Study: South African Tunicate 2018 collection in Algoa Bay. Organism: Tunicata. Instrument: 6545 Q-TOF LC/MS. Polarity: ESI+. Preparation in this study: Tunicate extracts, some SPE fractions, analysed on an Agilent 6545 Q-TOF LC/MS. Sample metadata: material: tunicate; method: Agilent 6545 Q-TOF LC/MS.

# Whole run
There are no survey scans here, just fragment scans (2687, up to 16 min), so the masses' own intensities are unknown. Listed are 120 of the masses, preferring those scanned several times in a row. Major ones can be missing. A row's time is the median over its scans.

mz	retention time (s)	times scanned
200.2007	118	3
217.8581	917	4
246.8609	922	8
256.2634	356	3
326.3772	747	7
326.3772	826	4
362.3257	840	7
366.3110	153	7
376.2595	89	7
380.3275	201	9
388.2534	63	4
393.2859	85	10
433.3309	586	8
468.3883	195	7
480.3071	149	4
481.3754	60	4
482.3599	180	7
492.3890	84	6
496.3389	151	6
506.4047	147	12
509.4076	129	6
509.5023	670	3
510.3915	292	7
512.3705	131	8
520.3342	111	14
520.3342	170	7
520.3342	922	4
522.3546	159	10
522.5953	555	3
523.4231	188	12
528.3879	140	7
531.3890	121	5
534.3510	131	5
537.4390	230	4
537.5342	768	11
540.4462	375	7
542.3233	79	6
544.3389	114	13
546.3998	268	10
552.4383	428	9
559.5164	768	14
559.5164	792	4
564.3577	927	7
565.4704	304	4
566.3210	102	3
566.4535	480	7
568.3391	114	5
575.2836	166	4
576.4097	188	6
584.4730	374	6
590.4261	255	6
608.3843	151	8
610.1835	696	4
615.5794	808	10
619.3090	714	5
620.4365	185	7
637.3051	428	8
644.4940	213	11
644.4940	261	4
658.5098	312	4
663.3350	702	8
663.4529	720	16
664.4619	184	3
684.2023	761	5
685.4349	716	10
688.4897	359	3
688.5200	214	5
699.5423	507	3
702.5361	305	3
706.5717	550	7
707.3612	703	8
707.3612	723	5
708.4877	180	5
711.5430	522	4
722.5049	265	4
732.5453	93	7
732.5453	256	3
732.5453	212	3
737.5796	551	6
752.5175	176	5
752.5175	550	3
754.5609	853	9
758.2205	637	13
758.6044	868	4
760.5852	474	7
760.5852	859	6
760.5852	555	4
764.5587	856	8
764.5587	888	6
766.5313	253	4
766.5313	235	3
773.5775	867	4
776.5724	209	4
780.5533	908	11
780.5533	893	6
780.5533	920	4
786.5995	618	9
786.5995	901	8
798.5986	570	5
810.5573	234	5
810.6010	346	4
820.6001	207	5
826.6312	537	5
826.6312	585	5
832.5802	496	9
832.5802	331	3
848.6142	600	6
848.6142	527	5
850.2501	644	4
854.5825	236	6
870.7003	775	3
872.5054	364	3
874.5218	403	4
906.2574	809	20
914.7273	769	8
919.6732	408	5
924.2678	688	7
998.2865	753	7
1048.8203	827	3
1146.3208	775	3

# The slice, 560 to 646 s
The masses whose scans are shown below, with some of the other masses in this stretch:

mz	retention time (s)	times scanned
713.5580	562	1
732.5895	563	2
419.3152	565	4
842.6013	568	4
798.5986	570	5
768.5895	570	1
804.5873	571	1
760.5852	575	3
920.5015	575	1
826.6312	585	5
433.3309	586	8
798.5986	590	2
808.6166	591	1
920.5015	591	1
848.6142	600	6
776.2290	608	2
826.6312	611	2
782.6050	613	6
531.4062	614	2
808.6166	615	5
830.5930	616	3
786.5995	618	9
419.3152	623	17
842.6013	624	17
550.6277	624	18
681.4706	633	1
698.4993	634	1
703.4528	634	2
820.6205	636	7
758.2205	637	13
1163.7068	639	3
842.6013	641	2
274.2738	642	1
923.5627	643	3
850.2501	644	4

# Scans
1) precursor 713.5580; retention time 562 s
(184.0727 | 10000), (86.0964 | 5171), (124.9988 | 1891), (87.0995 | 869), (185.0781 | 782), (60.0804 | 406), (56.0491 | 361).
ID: Ion formula probably C40H78N2O6P+. Estimated probability 0.59.
Peak formulas, by exact mass: m/z 60.0804 C3H10N+ | m/z 86.0964 C5H12N+

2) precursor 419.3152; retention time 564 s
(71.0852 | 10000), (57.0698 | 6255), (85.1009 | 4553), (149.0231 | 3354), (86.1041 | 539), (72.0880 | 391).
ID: Candidate ion formulas, none certain: C26H43O4+, score 0.89. Assuming C26H43O4+: assigned ions: 149.0231 C8H5O3+, 85.1009 C6H13+, 71.0852 C5H11+, 57.0698 C4H9+. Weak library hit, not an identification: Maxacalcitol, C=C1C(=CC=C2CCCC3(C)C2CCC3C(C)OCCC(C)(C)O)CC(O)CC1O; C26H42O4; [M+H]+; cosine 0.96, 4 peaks.

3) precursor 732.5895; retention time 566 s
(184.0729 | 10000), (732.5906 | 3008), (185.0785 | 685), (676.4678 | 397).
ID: Level 3: PC O-33:1 | C41H82NO7P | [M+H]+. Sum composition; the individual chains are not resolved.

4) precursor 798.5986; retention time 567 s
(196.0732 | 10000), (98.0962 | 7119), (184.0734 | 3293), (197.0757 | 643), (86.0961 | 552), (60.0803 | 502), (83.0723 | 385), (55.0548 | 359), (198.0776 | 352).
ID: Ion formula probably C45H85NO8P+.
Peak formulas, by exact mass: m/z 60.0803 C3H10N+ | m/z 86.0961 C5H12N+ | m/z 98.0962 C6H12N+ | m/z 196.0732 C6H15NO4P+

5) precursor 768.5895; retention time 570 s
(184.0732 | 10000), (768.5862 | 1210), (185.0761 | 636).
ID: Ion formula C44H83NO7P+; adduct and structure open. Estimated probability 0.94.

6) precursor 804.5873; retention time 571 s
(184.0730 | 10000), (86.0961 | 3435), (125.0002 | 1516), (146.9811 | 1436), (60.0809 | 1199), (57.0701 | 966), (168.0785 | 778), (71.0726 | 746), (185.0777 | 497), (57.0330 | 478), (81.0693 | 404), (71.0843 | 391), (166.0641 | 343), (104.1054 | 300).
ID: Ion formula probably C47H83NO7P+.
Peak formulas, by exact mass: m/z 57.0330 C3H5O+ | m/z 57.0701 C4H9+ | m/z 60.0809 C3H10N+ | m/z 81.0693 C6H9+ | m/z 86.0961 C5H12N+ | m/z 125.0002 C2H6O4P+ | m/z 168.0785 C5H15NO3P+

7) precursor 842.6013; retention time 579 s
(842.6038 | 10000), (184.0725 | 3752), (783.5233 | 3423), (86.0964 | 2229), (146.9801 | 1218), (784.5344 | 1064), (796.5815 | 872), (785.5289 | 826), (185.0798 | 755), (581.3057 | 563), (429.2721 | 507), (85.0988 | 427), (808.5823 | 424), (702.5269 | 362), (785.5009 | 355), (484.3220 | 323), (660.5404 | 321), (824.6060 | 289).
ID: Ion formula probably C48H86NNaO7P+.

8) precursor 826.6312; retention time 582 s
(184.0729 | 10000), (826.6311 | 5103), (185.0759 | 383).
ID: Ion formula C47H89NO8P+; adduct and structure open. Estimated probability 0.99. Likely class: Glycerophospholipids.

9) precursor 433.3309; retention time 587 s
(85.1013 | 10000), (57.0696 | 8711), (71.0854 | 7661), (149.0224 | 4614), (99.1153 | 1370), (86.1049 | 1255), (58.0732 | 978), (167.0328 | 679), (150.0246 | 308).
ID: Likely formula C27H44O4 ([M+H]+, ion C27H45O4+). Estimated probability 0.91.
Peak formulas, by exact mass: m/z 57.0696 C4H9+ | m/z 71.0854 C5H11+ | m/z 85.1013 C6H13+ | m/z 149.0224 C8H5O3+
Chance of each structure for C27H44O4 [M+H]+: 14% CC(C)CCCCCCCOC(=O)c1ccccc1C(=O)OCCCCCCC(C)C | 9% 2-O-decyl 1-O-nonyl benzene-1,2-dicarboxylate, CCCCCCCCCCOC(=O)c1ccccc1C(=O)OCCCCCCCCC | 77% not listed

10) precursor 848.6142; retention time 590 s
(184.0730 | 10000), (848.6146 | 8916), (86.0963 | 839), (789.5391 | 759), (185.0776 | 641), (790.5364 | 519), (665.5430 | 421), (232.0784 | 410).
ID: Ion formula C47H88NNaO8P+; adduct and structure open. This ion alone may not settle the call. Estimated probability 0.92.
Peak formulas, by exact mass: m/z 86.0963 C5H12N+ | m/z 789.5391 C44H79NaO8P+ (loss of C3H9N) | m/z 790.5364 C43H78NNaO8P+ (loss of C4H10) | m/z 848.6146 C47H88NNaO8P+ precursor

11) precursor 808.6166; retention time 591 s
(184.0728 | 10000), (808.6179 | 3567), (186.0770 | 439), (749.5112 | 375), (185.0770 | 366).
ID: Ion formula probably C45H88NNaO7P+. This ion alone may not settle the call. Estimated probability 0.71.

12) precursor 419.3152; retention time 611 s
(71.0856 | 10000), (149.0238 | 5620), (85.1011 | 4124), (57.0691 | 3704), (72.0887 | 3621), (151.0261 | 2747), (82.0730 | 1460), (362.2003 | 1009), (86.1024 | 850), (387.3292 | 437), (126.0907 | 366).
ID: Small ions: 85.1011 C6H13+, 71.0856 C5H11+, 57.0691 C4H9+. Formula: undetermined. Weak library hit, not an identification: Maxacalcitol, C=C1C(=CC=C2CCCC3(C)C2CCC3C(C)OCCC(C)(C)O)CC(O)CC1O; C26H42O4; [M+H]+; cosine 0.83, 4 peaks.

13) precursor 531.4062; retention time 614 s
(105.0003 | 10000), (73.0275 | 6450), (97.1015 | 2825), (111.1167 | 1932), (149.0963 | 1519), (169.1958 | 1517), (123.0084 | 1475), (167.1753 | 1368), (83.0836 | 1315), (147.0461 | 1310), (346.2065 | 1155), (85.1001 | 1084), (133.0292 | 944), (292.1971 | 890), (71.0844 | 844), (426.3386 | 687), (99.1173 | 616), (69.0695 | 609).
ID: Tentatively CCCCCCCCCCCCOC(=O)CCSCCC(=O)OCCCCCCC(O)CCCCC or a related isomer (C30H58O5S, [M+H]+). Estimated probability 0.64.
Peak formulas, by exact mass: m/z 69.0695 C5H9+ | m/z 73.0275 C3H5O2+ | m/z 85.1001 C6H13+ | m/z 97.1015 C7H13+ | m/z 99.1173 C7H15+ | m/z 105.0003 C3H5O2S+ | m/z 111.1167 C8H15+ | m/z 133.0292 C8H5O2+ | m/z 149.0963 C10H13O+ | m/z 169.1958 C12H25+

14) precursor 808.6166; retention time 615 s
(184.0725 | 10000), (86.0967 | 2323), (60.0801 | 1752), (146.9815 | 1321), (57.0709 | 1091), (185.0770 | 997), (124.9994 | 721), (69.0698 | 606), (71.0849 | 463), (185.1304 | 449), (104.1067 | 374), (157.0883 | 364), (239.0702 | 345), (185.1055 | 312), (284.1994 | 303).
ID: Ion formula probably C47H87NO7P+.
Peak formulas, by exact mass: m/z 60.0801 C3H10N+ | m/z 69.0698 C5H9+ | m/z 71.0849 C5H11+ | m/z 86.0967 C5H12N+ | m/z 124.9994 C2H6O4P+

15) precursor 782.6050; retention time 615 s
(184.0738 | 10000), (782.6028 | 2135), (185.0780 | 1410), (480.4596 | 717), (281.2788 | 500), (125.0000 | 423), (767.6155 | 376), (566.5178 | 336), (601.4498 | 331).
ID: Ion formula probably C45H85NO7P+. This scan alone may not settle the call. Estimated probability 0.85.
Peak formulas, by exact mass: m/z 125.0000 C2H6O4P+ | m/z 782.6028 C45H85NO7P+ precursor

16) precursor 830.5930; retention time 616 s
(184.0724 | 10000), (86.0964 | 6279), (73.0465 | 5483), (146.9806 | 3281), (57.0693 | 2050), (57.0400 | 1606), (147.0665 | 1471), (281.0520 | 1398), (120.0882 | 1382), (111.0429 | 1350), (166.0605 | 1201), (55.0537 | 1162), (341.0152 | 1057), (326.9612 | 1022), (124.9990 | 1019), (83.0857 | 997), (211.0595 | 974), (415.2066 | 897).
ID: Ion formula probably C45H85NO10P+.
Peak formulas, by exact mass: m/z 55.0537 C4H7+ | m/z 57.0693 C4H9+ | m/z 83.0857 C6H11+ | m/z 86.0964 C5H12N+ | m/z 124.9990 C2H6O4P+ | m/z 146.9806 C3HNO6+• | m/z 211.0595 C10H11O5+

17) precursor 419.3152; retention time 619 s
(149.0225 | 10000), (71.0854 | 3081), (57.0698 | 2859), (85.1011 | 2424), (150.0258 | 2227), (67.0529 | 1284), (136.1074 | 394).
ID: Candidate ion formulas, none certain: C26H43O4+, score 0.77. Top candidate: [M+H]+ of C26H42O4. Assuming C26H43O4+: peaks explained: 149.0225 C8H5O3+, 85.1011 C6H13+, 71.0854 C5H11+, 57.0698 C4H9+. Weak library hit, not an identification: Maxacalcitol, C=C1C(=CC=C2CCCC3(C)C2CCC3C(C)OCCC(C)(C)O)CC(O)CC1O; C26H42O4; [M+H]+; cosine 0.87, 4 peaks.

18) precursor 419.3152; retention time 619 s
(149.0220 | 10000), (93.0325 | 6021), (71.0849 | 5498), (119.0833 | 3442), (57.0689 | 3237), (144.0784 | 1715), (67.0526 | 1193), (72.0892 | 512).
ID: Ion formula C26H43O4+; adduct and structure open. This scan alone may not settle the call. Estimated probability 0.98.
Peak formulas, by exact mass: m/z 57.0689 C4H9+ | m/z 71.0849 C5H11+ | m/z 93.0325 C6H5O+

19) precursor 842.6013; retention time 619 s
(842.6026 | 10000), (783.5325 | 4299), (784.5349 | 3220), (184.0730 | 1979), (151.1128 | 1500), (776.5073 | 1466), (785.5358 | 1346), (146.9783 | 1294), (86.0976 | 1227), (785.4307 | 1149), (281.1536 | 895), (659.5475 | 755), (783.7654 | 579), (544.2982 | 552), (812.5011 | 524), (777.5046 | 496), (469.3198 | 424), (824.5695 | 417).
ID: Ion formula probably C48H86NNaO7P+. Estimated probability 0.53.
Peak formulas, by exact mass: m/z 281.1536 C19H21O2+ | m/z 783.5325 C45H77NaO7P+ (loss of C3H9N) | m/z 784.5349 C45H78NaO7P+• | m/z 842.6026 C48H86NNaO7P+ precursor

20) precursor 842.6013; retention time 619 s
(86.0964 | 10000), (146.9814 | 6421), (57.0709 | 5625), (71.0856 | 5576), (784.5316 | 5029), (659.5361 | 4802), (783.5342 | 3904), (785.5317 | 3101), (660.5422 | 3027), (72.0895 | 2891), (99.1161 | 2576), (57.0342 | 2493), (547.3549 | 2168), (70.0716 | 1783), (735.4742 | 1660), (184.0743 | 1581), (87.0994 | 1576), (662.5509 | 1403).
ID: Ion formula probably C48H86NNaO7P+. Estimated probability 0.53.
Peak formulas, by exact mass: m/z 57.0342 C3H5O+ | m/z 71.0856 C5H11+ | m/z 86.0964 C5H12N+ | m/z 99.1161 C7H15+ | m/z 146.9814 C2H5NaO4P+ | m/z 660.5422 C39H76NNaO3P+ | m/z 785.5317 C44H77NNaO7P+•

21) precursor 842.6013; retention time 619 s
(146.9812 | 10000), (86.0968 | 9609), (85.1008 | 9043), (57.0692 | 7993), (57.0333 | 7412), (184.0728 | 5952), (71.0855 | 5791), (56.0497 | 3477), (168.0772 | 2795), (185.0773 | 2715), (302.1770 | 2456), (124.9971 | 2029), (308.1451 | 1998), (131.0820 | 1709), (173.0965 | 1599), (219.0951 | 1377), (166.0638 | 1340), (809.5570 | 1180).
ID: Likely formula C48H86NO7P ([M+Na]+, ion C48H86NNaO7P+). This scan alone may not settle the call. Estimated probability 0.86.
Peak formulas, by exact mass: m/z 56.0497 C3H6N+ | m/z 57.0333 C3H5O+ | m/z 57.0692 C4H9+ | m/z 71.0855 C5H11+ | m/z 85.1008 C6H13+ | m/z 86.0968 C5H12N+ | m/z 146.9812 C2H5NaO4P+ | m/z 168.0772 C9H12O3+• | m/z 173.0965 C12H13O+

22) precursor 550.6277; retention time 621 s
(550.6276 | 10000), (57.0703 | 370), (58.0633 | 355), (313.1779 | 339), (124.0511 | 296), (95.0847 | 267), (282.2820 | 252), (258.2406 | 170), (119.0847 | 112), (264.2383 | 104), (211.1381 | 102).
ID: Ion formula probably C38H80N+.

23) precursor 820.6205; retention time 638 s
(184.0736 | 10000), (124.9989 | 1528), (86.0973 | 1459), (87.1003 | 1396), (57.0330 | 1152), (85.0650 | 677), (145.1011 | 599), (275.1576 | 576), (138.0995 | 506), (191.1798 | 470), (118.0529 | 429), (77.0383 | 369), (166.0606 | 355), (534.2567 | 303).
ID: Level 3: PC O-40:6 | C48H86NO7P | [M+H]+.
Peak formulas, by exact mass: m/z 57.0330 C3H5O+ | m/z 85.0650 C5H9O+ | m/z 86.0973 C5H12N+ | m/z 124.9989 C2H6O4P+ | m/z 145.1011 C11H13+ | m/z 191.1798 C14H23+

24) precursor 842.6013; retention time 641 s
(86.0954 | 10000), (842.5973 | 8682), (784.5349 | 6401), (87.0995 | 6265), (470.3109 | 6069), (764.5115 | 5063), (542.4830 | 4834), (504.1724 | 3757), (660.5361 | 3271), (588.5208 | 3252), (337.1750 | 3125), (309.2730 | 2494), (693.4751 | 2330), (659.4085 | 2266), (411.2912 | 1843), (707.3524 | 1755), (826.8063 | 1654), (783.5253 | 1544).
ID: Lipid PC O-40:6 (C48H86NO7P, [M+Na]+); chains and positions are not fixed. This ion alone may not settle the call. Estimated probability 0.93.
Peak formulas, by exact mass: m/z 86.0954 C5H12N+ | m/z 337.1750 C13H31NaO6P+ | m/z 693.4751 C39H68NO7P+• | m/z 783.5253 C45H77NaO7P+ (loss of C3H9N) | m/z 784.5349 C45H78NaO7P+• | m/z 842.5973 C48H86NNaO7P+ precursor

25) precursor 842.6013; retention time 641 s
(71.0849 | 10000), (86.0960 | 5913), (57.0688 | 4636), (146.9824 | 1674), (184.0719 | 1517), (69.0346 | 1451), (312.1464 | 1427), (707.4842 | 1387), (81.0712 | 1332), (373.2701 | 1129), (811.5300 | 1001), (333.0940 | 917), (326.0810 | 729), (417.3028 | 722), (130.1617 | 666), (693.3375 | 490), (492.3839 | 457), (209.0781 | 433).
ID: Lipid PC O-40:6 (C48H86NO7P, [M+Na]+); chains and positions are not fixed. This ion alone may not settle the call. Estimated probability 0.92.
Peak formulas, by exact mass: m/z 71.0849 C5H11+ | m/z 86.0960 C5H12N+ | m/z 146.9824 C2H5NaO4P+ | m/z 209.0781 C9H14NaO4+ | m/z 373.2701 C22H38NaO3+ | m/z 492.3839 C33H50NO2+

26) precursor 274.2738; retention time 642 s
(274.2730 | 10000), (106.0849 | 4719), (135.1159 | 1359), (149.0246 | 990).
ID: Ion formula C16H36NO2+; adduct and structure open. This scan alone may not settle the call.

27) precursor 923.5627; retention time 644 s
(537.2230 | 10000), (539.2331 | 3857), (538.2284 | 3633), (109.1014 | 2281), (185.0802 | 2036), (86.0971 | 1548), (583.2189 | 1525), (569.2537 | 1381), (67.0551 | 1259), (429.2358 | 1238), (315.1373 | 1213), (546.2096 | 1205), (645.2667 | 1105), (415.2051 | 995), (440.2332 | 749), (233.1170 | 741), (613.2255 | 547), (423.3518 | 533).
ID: Small ions: 109.1014 C8H13+, 86.0971 C5H12N+. Often a marker: 86.0971 (leucine or isoleucine immonium); isomers are possible. Formula: undetermined. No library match.

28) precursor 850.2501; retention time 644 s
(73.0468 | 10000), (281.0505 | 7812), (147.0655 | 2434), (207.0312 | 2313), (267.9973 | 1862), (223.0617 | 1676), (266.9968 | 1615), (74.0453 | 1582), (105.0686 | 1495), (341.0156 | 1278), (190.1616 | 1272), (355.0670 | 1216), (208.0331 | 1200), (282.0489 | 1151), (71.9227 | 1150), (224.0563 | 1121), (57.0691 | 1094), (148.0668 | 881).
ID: Small ions: 57.0691 C4H9+. Formula: undetermined. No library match.

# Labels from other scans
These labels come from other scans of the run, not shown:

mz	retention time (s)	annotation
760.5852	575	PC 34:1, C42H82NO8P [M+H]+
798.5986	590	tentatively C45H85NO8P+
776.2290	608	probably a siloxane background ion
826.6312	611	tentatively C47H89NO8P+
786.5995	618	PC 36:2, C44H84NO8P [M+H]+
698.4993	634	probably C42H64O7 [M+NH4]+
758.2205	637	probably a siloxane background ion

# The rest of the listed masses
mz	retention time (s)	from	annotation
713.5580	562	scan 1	tentatively C40H78N2O6P+
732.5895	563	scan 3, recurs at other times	PC O-33:1, C41H82NO7P [M+H]+ (perhaps background, or a peak's tail)
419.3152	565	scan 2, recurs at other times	unassigned (perhaps background, or a peak's tail)
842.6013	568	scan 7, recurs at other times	tentatively C48H86NNaO7P+ (perhaps background, or a peak's tail)
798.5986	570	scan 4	tentatively C45H85NO8P+
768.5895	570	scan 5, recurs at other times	C44H83NO7P+ (perhaps background, or a peak's tail)
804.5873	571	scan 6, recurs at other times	tentatively C47H83NO7P+ (perhaps background, or a peak's tail)
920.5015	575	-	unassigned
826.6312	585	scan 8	C47H89NO8P+
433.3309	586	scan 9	probably C27H44O4 [M+H]+
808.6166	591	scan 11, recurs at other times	tentatively C45H88NNaO7P+ (perhaps background, or a peak's tail)
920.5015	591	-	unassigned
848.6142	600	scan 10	probably C47H88NNaO8P+
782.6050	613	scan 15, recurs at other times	tentatively C45H85NO7P+ (perhaps background, or a peak's tail)
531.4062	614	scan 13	tentatively CCCCCCCCCCCCOC(=O)CCSCCC(=O)OCCCCCCC(O)CCCCC or an isomer, C30H58O5S [M+H]+, usually a lab contaminant
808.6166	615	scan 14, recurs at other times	tentatively C47H87NO7P+ (perhaps background, or a peak's tail)
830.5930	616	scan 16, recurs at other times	tentatively C45H85NO10P+ (perhaps background, or a peak's tail)
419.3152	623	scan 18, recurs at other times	probably C26H43O4+ (perhaps background, or a peak's tail)
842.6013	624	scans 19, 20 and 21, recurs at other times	probably C48H86NO7P [M+Na]+ (perhaps background, or a peak's tail)
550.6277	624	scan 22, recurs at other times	tentatively C38H80N+ (perhaps background, or a peak's tail)
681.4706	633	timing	probably [M+H]+ of the molecule that gives 698.4993 (C42H64O7)
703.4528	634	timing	probably [M+Na]+ of the molecule that gives 698.4993 (C42H64O7)
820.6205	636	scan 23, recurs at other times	PC O-40:6, C48H86NO7P [M+H]+ (perhaps background, or a peak's tail)
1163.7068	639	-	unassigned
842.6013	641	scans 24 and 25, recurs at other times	likely PC O-40:6, C48H86NO7P [M+Na]+ (perhaps background, or a peak's tail)
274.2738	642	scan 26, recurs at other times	probably C16H36NO2+ (perhaps background, or a peak's tail)
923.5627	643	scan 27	unassigned
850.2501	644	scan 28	unassigned

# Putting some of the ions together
- At 634 s, 3 masses probably come from one molecule, C42H64O7: 698.4993 [M+NH4]+, 681.4706 [M+H]+ and 703.4528 [M+Na]+.